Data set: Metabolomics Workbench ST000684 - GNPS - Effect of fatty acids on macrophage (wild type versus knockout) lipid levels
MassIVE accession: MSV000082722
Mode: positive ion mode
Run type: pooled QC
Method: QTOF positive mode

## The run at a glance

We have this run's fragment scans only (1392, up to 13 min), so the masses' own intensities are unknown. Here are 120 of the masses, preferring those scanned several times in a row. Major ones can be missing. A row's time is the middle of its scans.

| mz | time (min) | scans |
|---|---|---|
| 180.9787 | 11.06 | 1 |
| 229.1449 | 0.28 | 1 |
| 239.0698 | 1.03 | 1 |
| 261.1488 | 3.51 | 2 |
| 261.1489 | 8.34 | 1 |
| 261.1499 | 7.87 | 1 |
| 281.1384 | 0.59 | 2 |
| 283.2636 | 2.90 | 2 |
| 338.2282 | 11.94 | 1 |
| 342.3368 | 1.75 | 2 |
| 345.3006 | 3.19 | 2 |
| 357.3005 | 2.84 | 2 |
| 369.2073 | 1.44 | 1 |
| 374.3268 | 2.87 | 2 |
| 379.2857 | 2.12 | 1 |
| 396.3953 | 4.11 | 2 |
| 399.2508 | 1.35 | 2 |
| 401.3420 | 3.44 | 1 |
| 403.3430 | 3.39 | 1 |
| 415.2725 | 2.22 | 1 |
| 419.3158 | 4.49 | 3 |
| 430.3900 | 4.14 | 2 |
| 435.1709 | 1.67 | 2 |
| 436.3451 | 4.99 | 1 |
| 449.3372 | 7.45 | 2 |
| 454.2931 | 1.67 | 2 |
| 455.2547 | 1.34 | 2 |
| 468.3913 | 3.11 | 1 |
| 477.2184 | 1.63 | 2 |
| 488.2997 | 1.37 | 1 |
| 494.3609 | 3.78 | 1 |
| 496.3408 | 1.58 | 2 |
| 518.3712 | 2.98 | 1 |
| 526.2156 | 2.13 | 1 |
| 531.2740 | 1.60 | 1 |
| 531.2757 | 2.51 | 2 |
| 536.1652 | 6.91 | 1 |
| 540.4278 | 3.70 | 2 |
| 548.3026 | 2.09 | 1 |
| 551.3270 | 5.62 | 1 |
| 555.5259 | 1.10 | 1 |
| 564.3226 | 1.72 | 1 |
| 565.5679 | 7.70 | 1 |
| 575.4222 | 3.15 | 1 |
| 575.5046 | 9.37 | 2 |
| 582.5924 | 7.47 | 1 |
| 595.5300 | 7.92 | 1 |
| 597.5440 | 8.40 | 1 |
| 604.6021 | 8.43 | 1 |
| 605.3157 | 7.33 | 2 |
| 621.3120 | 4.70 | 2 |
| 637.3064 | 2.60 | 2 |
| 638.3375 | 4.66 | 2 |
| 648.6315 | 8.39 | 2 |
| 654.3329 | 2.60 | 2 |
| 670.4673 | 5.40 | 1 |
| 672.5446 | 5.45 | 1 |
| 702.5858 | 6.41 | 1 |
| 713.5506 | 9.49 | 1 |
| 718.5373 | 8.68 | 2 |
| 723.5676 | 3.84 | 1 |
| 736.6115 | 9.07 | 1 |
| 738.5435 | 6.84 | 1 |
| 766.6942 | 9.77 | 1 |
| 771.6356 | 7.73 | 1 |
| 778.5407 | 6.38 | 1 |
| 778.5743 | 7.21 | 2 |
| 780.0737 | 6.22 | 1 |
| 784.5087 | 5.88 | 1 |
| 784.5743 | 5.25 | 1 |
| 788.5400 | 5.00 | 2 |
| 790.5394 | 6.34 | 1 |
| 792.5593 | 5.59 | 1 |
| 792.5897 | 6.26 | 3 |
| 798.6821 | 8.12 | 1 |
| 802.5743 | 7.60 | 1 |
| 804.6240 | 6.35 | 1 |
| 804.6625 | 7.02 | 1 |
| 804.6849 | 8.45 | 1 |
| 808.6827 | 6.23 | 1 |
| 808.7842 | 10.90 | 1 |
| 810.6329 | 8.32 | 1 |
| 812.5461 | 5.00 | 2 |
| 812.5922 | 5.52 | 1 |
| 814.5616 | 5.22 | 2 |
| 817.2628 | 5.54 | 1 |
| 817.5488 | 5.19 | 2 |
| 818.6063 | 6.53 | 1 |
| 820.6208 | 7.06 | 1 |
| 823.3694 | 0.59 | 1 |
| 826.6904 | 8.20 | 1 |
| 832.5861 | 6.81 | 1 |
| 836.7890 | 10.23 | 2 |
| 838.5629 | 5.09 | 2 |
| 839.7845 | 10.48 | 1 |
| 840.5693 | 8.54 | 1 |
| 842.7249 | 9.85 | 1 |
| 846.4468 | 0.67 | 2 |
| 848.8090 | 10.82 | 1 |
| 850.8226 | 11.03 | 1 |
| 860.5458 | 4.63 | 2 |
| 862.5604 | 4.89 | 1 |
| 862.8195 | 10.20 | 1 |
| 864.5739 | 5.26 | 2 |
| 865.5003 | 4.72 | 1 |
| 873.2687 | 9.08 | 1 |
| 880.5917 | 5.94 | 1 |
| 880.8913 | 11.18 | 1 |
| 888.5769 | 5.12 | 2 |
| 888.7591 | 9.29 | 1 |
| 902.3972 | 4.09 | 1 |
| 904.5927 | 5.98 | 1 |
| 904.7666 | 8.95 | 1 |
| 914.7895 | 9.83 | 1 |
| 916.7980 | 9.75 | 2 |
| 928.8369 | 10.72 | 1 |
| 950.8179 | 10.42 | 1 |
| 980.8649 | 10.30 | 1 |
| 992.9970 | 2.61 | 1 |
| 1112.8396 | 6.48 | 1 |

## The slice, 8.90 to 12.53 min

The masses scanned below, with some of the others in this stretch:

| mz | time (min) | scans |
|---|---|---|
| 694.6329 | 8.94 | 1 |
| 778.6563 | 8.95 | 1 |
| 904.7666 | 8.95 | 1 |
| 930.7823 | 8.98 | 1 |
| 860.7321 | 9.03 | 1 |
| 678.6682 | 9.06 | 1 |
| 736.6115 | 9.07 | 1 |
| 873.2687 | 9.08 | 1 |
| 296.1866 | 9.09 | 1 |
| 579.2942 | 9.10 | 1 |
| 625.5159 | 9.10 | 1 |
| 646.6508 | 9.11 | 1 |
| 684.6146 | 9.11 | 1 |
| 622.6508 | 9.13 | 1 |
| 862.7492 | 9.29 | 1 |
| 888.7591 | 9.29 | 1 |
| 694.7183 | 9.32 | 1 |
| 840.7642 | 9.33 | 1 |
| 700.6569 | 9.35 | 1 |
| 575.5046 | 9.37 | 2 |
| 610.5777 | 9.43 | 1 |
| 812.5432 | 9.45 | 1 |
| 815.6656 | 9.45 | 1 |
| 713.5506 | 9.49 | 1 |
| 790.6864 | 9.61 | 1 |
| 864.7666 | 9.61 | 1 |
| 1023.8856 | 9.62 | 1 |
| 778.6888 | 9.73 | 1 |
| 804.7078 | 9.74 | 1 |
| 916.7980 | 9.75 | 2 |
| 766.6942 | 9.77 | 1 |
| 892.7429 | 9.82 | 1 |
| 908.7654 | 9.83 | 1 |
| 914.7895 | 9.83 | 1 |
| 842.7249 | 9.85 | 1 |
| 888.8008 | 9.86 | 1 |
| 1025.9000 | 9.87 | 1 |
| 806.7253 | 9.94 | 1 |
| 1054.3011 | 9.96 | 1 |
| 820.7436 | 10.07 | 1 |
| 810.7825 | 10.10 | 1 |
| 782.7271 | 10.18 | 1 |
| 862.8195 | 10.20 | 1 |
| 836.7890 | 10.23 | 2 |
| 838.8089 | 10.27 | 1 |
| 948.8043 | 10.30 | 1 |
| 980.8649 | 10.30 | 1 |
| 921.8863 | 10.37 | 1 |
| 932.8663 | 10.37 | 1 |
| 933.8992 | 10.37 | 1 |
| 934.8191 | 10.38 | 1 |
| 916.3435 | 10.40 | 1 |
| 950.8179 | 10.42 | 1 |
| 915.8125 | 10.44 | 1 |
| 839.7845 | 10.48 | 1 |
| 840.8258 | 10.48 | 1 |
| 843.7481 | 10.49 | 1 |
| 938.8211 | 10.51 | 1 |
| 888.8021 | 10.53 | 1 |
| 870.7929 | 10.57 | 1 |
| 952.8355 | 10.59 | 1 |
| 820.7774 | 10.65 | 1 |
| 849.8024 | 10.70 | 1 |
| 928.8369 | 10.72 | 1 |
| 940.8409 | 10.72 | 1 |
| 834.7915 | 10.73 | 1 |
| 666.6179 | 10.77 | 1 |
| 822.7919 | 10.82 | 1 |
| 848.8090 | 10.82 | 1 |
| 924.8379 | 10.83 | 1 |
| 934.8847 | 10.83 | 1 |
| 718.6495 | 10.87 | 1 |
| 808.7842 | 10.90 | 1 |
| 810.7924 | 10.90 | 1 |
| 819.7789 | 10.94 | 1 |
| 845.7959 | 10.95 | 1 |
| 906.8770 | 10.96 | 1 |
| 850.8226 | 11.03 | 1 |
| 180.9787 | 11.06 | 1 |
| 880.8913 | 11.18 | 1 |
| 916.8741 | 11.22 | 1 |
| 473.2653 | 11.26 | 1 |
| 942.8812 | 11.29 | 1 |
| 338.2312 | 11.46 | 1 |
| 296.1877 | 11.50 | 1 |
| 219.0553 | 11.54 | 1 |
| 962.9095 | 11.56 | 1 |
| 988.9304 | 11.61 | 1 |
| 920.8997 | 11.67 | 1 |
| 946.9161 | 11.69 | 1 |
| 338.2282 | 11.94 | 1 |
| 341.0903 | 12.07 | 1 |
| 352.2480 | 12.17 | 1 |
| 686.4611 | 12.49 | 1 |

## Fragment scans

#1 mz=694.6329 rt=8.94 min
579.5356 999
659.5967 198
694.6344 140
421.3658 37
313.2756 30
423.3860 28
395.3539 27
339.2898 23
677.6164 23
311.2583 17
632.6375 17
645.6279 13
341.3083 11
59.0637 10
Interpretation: Likely formula C43H80O5 ([M+NH4]+, ion C43H84NO5+). Likely class: Glycerolipids.
Assigned peaks:
  579.5356: C37H71O4+ (C6H13NO lost)
  659.5967: C43H79O4+ (H2O + NH3 lost)
  694.6344: C43H84NO5+ precursor

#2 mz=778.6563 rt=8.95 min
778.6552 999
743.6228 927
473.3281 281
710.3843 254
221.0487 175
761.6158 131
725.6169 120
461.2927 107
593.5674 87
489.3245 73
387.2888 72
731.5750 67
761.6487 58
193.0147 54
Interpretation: Tentative composition C47H88NO7+.
Assigned peaks:
  387.2888: C25H39O3+
  743.6228: C47H83O6+ (H2O + NH3 lost)
  778.6552: C47H88NO7+ precursor

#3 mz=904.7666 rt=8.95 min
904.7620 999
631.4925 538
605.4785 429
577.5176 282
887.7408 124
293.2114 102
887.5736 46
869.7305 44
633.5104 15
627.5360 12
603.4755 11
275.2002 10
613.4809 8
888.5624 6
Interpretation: Level 3: C55H98O8 | [M+NH4]+ | TG 52:4;O2 or isomer. Compound class: triacylglycerol.
Assigned peaks:
  293.2114: C18H29O3+
  577.5176: C37H69O4+
  605.4785: C37H65O6+
  627.5360: C41H71O4+
  631.4925: C39H67O6+
  904.7620: C55H102NO8+ precursor

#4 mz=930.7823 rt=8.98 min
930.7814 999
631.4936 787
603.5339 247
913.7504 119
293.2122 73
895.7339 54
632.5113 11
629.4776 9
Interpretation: Tentative composition C57H104NO8+.
Assigned peaks:
  293.2122: C18H29O3+
  603.5339: C39H71O4+
  631.4936: C39H67O6+
  895.7339: C57H99O7+ (H2O + NH3 lost)
  913.7504: C57H101O8+ (NH3 lost)
  930.7814: C57H104NO8+ precursor

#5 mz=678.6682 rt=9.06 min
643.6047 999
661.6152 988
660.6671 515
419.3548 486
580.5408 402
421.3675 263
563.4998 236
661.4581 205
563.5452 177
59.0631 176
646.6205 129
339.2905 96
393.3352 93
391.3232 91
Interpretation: Tentative composition C44H86NO3+. The selected precursor is its M+2 isotope peak.

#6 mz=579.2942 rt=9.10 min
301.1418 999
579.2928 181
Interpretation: [2M+Na]+ of C16H22O4; probably Dibutyl phthalate, CCCCOC(=O)c1ccccc1C(=O)OCCCC or a near isomer. Likely class: Benzene and substituted derivatives. This ion alone may not settle the call.

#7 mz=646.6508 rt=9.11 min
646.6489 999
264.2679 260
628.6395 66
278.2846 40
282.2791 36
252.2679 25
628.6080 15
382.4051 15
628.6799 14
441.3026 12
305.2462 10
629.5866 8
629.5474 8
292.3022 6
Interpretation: Ion formula C43H84NO2+; adduct and structure open. Likely class: Sphingolipids.
Assigned peaks:
  252.2679: C17H34N+
  264.2679: C18H34N+
  278.2846: C19H36N+
  282.2791: C18H36NO+
  382.4051: C25H52NO+
  628.6395: C43H82NO+ (H2O lost)
  646.6489: C43H84NO2+ precursor

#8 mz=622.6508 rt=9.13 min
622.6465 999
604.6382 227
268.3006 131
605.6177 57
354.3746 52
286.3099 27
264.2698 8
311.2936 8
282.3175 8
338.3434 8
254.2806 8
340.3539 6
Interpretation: Likely formula C41H83NO2 ([M+H]+, ion C41H84NO2+). Likely class: Fatty Acyls.
Chance of each structure for C41H83NO2 [M+H]+:
  CCCCCCCCCCCCCCCCCCCCCCC(=O)NC(C)C(O)CCCCCCCCCCCCCCC (in silico) 0.19
  something else 0.81
Assigned peaks:
  268.3006: C18H38N+
  286.3099: C18H40NO+
  354.3746: C23H48NO+
  604.6382: C41H82NO+ (H2O lost)
  622.6465: C41H84NO2+ precursor

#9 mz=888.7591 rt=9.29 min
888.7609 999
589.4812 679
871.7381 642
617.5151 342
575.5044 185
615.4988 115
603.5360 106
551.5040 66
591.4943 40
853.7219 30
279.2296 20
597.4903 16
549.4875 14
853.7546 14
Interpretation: Likely formula C55H98O7 ([M+NH4]+, ion C55H102NO7+). Likely class: Glycerolipids.
Assigned peaks:
  551.5040: C35H67O4+
  575.5044: C37H67O4+
  589.4812: C37H65O5+
  591.4943: C37H67O5+
  603.5360: C39H71O4+
  615.4988: C39H67O5+
  617.5151: C39H69O5+
  871.7381: C55H99O7+ (NH3 lost)
  888.7609: C55H102NO7+ precursor

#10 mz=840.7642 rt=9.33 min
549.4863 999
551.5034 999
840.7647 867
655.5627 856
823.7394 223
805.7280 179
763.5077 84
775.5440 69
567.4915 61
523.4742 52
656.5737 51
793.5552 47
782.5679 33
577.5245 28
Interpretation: Losses from the precursor: NH3 to 823.7394, H2O + NH3 to 805.7280. No confident formula. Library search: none.

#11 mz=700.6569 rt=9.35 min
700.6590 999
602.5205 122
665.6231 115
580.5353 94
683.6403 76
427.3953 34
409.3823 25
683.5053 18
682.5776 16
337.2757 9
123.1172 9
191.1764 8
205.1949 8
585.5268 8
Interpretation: Fragments with one fitting formula: 123.1172 C9H15+. No confident formula. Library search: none.

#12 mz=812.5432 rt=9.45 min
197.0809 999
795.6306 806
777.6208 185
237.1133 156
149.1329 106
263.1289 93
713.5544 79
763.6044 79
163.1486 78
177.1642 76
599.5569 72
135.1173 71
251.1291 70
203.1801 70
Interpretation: Tentative composition C44H79NO10P+.
Assigned peaks:
  135.1173: C10H15+
  149.1329: C11H17+
  163.1486: C12H19+
  177.1642: C13H21+
  197.0809: C10H13O4+
  203.1801: C15H23+
  237.1133: C13H17O4+
  251.1291: C14H19O4+
  263.1289: C15H19O4+
  599.5569: C37H75O5+

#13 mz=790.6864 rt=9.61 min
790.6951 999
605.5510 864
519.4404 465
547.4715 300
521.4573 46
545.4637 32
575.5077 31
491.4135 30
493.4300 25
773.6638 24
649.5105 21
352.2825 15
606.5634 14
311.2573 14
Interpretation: Likely formula C49H88O6 ([M+NH4]+, ion C49H92NO6+). Likely class: Glycerolipids.
Assigned peaks:
  519.4404: C33H59O4+
  521.4573: C33H61O4+
  547.4715: C35H63O4+
  605.5510: C39H73O4+ (C10H19NO2 lost)
  790.6951: C49H92NO6+ precursor

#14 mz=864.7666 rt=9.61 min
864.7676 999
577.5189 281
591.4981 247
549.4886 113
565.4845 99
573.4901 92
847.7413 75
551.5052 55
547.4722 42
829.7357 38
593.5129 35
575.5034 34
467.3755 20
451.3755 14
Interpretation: Ion formula C53H102NO7+; adduct and structure open. Likely class: Glycerolipids.
Assigned peaks:
  451.3755: C28H51O4+
  547.4722: C35H63O4+
  549.4886: C35H65O4+
  551.5052: C35H67O4+
  565.4845: C35H65O5+
  575.5034: C37H67O4+
  577.5189: C37H69O4+
  591.4981: C37H67O5+
  593.5129: C37H69O5+
  847.7413: C53H99O7+ (NH3 lost)
  864.7676: C53H102NO7+ precursor

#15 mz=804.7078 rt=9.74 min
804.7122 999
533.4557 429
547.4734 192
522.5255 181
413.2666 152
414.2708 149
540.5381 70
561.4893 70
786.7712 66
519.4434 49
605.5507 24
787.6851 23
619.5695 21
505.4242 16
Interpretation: Ion formula C50H94NO6+; adduct and structure open. Likely class: Glycerolipids.
Assigned peaks:
  413.2666: C26H37O4+
  519.4434: C33H59O4+
  522.5255: C34H68NO2+
  533.4557: C34H61O4+
  540.5381: C34H70NO3+
  547.4734: C35H63O4+
  561.4893: C36H65O4+
  605.5507: C39H73O4+ (C11H21NO2 lost)
  619.5695: C40H75O4+ (C10H19NO2 lost)
  787.6851: C50H91O6+ (NH3 lost)
  804.7122: C50H94NO6+ precursor

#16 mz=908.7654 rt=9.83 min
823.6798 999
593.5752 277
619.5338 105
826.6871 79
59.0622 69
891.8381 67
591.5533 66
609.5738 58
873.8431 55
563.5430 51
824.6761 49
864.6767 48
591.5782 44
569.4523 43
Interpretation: Tentative composition C58H100NO6+. The selected precursor is its M+2 isotope peak.

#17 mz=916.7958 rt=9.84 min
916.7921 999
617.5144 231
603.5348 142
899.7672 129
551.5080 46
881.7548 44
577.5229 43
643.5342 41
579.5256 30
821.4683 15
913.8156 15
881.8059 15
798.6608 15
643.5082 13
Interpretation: Likely formula C57H102O7 ([M+NH4]+, ion C57H106NO7+). Likely class: Glycerolipids. This scan alone may not settle the call.
Assigned peaks:
  551.5080: C38H65NO+•
  603.5348: C39H71O4+
  617.5144: C39H69O5+
  881.7548: C57H101O6+ (H2O + NH3 lost)
  899.7672: C57H103O7+ (NH3 lost)
  916.7921: C57H106NO7+ precursor

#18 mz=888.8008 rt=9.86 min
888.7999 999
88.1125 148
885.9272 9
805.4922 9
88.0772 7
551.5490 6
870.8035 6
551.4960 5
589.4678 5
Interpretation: Tentative composition C56H106NO6+.

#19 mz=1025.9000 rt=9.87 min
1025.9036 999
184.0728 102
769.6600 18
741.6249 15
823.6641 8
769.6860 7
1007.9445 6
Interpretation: [M]+ of C61H122N2O7P; a weak lead is CCCCCCCCCCCCCC=CC(OC(=O)CCCCCCCCCCCCC)C(COP(=O)(O)OCC[N+](C)(C)C)NC(=O)CCCCCCCCCCCCCCCCCCCCCCC or something close to it. Likely class: Organonitrogen compounds.
Assigned peaks:
  184.0728: C5H15NO4P+
  741.6249: C43H86N2O5P+
  769.6600: C45H90N2O5P+
  769.6860: C47H94O5P+
  1025.9036: C61H122N2O7P+ precursor

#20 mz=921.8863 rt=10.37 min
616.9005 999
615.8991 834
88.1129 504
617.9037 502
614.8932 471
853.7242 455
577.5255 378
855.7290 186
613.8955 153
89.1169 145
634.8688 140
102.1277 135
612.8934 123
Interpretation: Fragments with one fitting formula: 102.1277 C6H16N+, 88.1129 C5H14N+. No confident formula. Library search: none.

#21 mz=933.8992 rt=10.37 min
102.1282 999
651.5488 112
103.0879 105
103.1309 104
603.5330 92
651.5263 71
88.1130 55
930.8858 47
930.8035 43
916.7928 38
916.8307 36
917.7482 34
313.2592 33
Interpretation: Fragments with one fitting formula: 102.1282 C6H16N+, 88.1130 C5H14N+. No confident formula. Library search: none.

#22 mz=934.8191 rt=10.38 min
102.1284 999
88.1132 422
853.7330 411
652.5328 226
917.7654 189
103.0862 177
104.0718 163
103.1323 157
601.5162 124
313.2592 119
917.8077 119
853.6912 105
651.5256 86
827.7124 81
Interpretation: Fragments with one fitting formula: 103.0862 C4H11N2O+, 102.1284 C6H16N+. No confident formula. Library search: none.

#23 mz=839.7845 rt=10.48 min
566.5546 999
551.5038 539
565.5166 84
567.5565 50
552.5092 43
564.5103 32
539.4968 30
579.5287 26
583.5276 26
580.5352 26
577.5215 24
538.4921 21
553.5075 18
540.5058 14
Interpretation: Tentative composition C51H103N2O6+. This ion alone may not settle the call.

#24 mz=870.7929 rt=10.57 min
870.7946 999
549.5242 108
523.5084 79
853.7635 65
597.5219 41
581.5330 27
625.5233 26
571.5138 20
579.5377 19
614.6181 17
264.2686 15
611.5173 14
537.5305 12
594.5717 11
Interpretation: Likely formula C56H100O5 ([M+NH4]+, ion C56H104NO5+).
Assigned peaks:
  264.2686: C18H34N+
  523.5084: C34H67O3+
  549.5242: C36H69O3+
  594.5717: C42H74O+•
  597.5219: C40H69O3+
  853.7635: C56H101O5+ (NH3 lost)
  870.7946: C56H104NO5+ precursor

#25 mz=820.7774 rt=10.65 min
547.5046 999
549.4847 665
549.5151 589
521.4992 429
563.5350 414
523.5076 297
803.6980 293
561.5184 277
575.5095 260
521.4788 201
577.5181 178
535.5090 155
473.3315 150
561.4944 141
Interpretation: Ion formula C52H102NO5+; adduct and structure open.

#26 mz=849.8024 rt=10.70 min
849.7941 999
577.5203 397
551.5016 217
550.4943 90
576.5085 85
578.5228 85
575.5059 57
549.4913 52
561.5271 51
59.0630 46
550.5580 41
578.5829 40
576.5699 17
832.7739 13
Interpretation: No confident formula. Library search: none. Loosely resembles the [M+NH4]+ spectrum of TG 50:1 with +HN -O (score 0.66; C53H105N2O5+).

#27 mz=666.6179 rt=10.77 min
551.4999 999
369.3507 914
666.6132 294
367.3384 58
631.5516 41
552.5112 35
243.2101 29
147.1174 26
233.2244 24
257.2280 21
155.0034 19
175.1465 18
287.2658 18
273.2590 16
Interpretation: Fragments are those of a cholesteryl ester. Mass fits CE 18:2, C45H76O2, as [M+NH4]+.
Assigned peaks:
  369.3507: C27H45+
  666.6132: C45H80NO2+ precursor

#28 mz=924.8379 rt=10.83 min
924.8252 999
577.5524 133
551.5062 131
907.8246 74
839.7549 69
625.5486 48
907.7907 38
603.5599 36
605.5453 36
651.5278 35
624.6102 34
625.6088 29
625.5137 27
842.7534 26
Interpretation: Tentative composition C60H110NO5+.
Assigned peaks:
  577.5524: C38H73O3+
  603.5599: C39H73NO3+•
  624.6102: C43H78NO+
  625.6088: C40H81O4+
  842.7534: C58H98O3+•

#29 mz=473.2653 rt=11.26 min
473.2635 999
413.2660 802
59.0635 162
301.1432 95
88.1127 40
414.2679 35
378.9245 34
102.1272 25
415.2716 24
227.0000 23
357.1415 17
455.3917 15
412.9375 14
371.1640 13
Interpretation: Formula candidates: C26H37N2O6+ 0.14. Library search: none.

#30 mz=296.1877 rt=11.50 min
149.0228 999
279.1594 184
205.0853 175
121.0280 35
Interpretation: [M+NH4]+ of C16H22O4; probably Dibutyl phthalate, CCCCOC(=O)c1ccccc1C(=O)OCCCC or a near isomer.
Chance of each structure for C16H22O4 [M+NH4]+:
  Dibutyl phthalate, CCCCOC(=O)c1ccccc1C(=O)OCCCC 0.45
  Diisobutyl phthalate, CC(C)COC(=O)c1ccccc1C(=O)OCC(C)C 0.03
  something else 0.52
Assigned peaks:
  149.0228: C8H5O3+
  279.1594: C16H23O4+ (NH3 lost)

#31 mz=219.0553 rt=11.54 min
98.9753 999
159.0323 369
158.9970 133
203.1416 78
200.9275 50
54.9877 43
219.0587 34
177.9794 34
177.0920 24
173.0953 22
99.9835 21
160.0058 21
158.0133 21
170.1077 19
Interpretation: Likely metal adduct ion.

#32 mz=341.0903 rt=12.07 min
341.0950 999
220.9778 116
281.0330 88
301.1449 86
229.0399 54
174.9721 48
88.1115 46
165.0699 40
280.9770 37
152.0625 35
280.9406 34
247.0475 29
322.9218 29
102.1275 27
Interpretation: Fragments with one fitting formula: 102.1275 C6H16N+, 88.1115 C5H14N+. No confident formula. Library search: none.

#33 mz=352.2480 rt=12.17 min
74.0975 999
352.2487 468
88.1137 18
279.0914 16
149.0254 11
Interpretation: Ion formula C20H34NO4+; adduct and structure open. This scan alone may not settle the call.

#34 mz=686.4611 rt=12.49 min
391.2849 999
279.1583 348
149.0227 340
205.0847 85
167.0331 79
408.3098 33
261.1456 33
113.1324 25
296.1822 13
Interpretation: Formula candidates: C40H64NO8+ 0.13. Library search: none.

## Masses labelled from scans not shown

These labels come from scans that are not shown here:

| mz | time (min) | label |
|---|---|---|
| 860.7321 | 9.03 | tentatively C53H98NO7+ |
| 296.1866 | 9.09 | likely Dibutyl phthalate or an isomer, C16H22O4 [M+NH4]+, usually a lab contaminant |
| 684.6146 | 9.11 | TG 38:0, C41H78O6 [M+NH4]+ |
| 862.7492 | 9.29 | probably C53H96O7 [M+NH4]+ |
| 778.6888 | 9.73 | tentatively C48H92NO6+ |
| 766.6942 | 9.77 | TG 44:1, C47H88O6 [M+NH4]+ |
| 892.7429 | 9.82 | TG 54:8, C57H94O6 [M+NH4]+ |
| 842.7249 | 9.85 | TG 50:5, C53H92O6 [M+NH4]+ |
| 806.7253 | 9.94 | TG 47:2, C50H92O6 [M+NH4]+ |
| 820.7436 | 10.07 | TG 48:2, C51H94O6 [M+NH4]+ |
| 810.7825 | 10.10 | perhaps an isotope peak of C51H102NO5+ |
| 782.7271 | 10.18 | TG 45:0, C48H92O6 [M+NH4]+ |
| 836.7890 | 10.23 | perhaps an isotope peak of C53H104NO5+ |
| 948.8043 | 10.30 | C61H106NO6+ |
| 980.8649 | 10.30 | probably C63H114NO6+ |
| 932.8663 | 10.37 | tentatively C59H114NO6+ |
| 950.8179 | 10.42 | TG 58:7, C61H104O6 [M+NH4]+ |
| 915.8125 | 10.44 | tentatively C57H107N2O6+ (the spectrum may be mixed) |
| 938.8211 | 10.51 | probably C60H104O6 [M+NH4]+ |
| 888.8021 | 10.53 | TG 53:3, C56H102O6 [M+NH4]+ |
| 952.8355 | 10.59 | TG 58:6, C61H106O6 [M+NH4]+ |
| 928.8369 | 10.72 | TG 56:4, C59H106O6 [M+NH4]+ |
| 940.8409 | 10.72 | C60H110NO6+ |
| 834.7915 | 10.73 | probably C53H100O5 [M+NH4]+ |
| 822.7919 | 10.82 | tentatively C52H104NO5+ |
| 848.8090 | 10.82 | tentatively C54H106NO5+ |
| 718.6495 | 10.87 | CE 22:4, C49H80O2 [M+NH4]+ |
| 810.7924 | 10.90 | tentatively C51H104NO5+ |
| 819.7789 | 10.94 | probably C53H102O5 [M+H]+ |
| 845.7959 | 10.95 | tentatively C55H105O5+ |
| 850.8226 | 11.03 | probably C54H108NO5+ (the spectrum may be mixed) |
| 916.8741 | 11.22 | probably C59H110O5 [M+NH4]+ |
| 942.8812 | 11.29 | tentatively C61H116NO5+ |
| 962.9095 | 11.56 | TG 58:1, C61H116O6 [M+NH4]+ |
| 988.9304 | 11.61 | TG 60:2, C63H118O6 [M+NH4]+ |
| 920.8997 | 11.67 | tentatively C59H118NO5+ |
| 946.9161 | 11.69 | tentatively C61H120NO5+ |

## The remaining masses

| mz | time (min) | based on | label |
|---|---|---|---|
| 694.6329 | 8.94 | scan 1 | probably C43H80O5 [M+NH4]+ |
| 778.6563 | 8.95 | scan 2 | tentatively C47H88NO7+ |
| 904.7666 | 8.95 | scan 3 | tentatively TG 52:4;O2 or an isomer, C55H98O8 [M+NH4]+ |
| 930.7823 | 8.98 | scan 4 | tentatively C57H104NO8+ |
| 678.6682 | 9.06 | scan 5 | perhaps an isotope peak of C44H86NO3+ |
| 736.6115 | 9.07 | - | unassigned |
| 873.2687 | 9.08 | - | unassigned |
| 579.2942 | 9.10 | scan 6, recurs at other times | likely Dibutyl phthalate or an isomer, C16H22O4 [2M+Na]+, usually a lab contaminant (perhaps background, or a peak's tail) |
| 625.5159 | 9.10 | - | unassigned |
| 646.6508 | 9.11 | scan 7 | C43H84NO2+ |
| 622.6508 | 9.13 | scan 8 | probably C41H83NO2 [M+H]+ |
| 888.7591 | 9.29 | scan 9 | probably C55H98O7 [M+NH4]+ |
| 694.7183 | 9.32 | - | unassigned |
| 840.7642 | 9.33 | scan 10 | unassigned |
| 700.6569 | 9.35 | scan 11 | unassigned |
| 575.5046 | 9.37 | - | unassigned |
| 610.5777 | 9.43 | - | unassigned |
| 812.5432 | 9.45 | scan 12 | tentatively C44H79NO10P+ |
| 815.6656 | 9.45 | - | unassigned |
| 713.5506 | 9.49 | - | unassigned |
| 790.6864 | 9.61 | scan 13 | probably C49H88O6 [M+NH4]+ |
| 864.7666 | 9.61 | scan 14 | C53H102NO7+ |
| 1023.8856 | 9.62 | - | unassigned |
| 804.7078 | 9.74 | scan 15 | C50H94NO6+ |
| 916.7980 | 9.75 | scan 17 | probably C57H102O7 [M+NH4]+ |
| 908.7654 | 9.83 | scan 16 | perhaps an isotope peak of C58H100NO6+ |
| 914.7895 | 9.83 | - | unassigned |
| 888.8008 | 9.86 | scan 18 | tentatively C56H106NO6+ |
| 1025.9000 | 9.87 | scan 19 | tentatively CCCCCCCCCCCCCC=CC(OC(=O)CCCCCCCCCCCCC)C(COP(=O)(O)OCC[N+](C)(C)C)NC(=O)CCCCCCCCCCCCCCCCCCCCCCC or an isomer, C61H122N2O7P [M]+ |
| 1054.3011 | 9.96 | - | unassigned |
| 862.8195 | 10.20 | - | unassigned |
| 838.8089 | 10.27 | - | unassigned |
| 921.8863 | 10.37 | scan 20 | unassigned |
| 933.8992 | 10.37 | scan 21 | unassigned |
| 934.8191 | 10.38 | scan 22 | unassigned |
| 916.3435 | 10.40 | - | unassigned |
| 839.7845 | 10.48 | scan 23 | tentatively C51H103N2O6+ |
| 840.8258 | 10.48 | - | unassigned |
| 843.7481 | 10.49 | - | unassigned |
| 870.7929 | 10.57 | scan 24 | probably C56H100O5 [M+NH4]+ |
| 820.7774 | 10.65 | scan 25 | probably C52H102NO5+ |
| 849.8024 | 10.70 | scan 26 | unassigned |
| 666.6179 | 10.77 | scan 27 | CE 18:2, C45H76O2 [M+NH4]+ |
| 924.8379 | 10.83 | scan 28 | tentatively C60H110NO5+ |
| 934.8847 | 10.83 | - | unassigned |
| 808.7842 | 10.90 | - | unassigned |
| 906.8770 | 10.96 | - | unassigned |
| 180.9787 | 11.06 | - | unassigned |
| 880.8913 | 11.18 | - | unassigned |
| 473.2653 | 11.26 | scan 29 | unassigned |
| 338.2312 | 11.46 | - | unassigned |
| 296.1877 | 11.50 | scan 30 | likely Dibutyl phthalate or an isomer, C16H22O4 [M+NH4]+, usually a lab contaminant |
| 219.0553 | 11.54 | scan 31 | probably a metal adduct ion |
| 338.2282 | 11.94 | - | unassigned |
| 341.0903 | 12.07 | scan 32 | unassigned |
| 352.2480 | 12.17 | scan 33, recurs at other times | probably C20H34NO4+ (perhaps background, or a peak's tail) |
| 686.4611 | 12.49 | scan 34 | unassigned |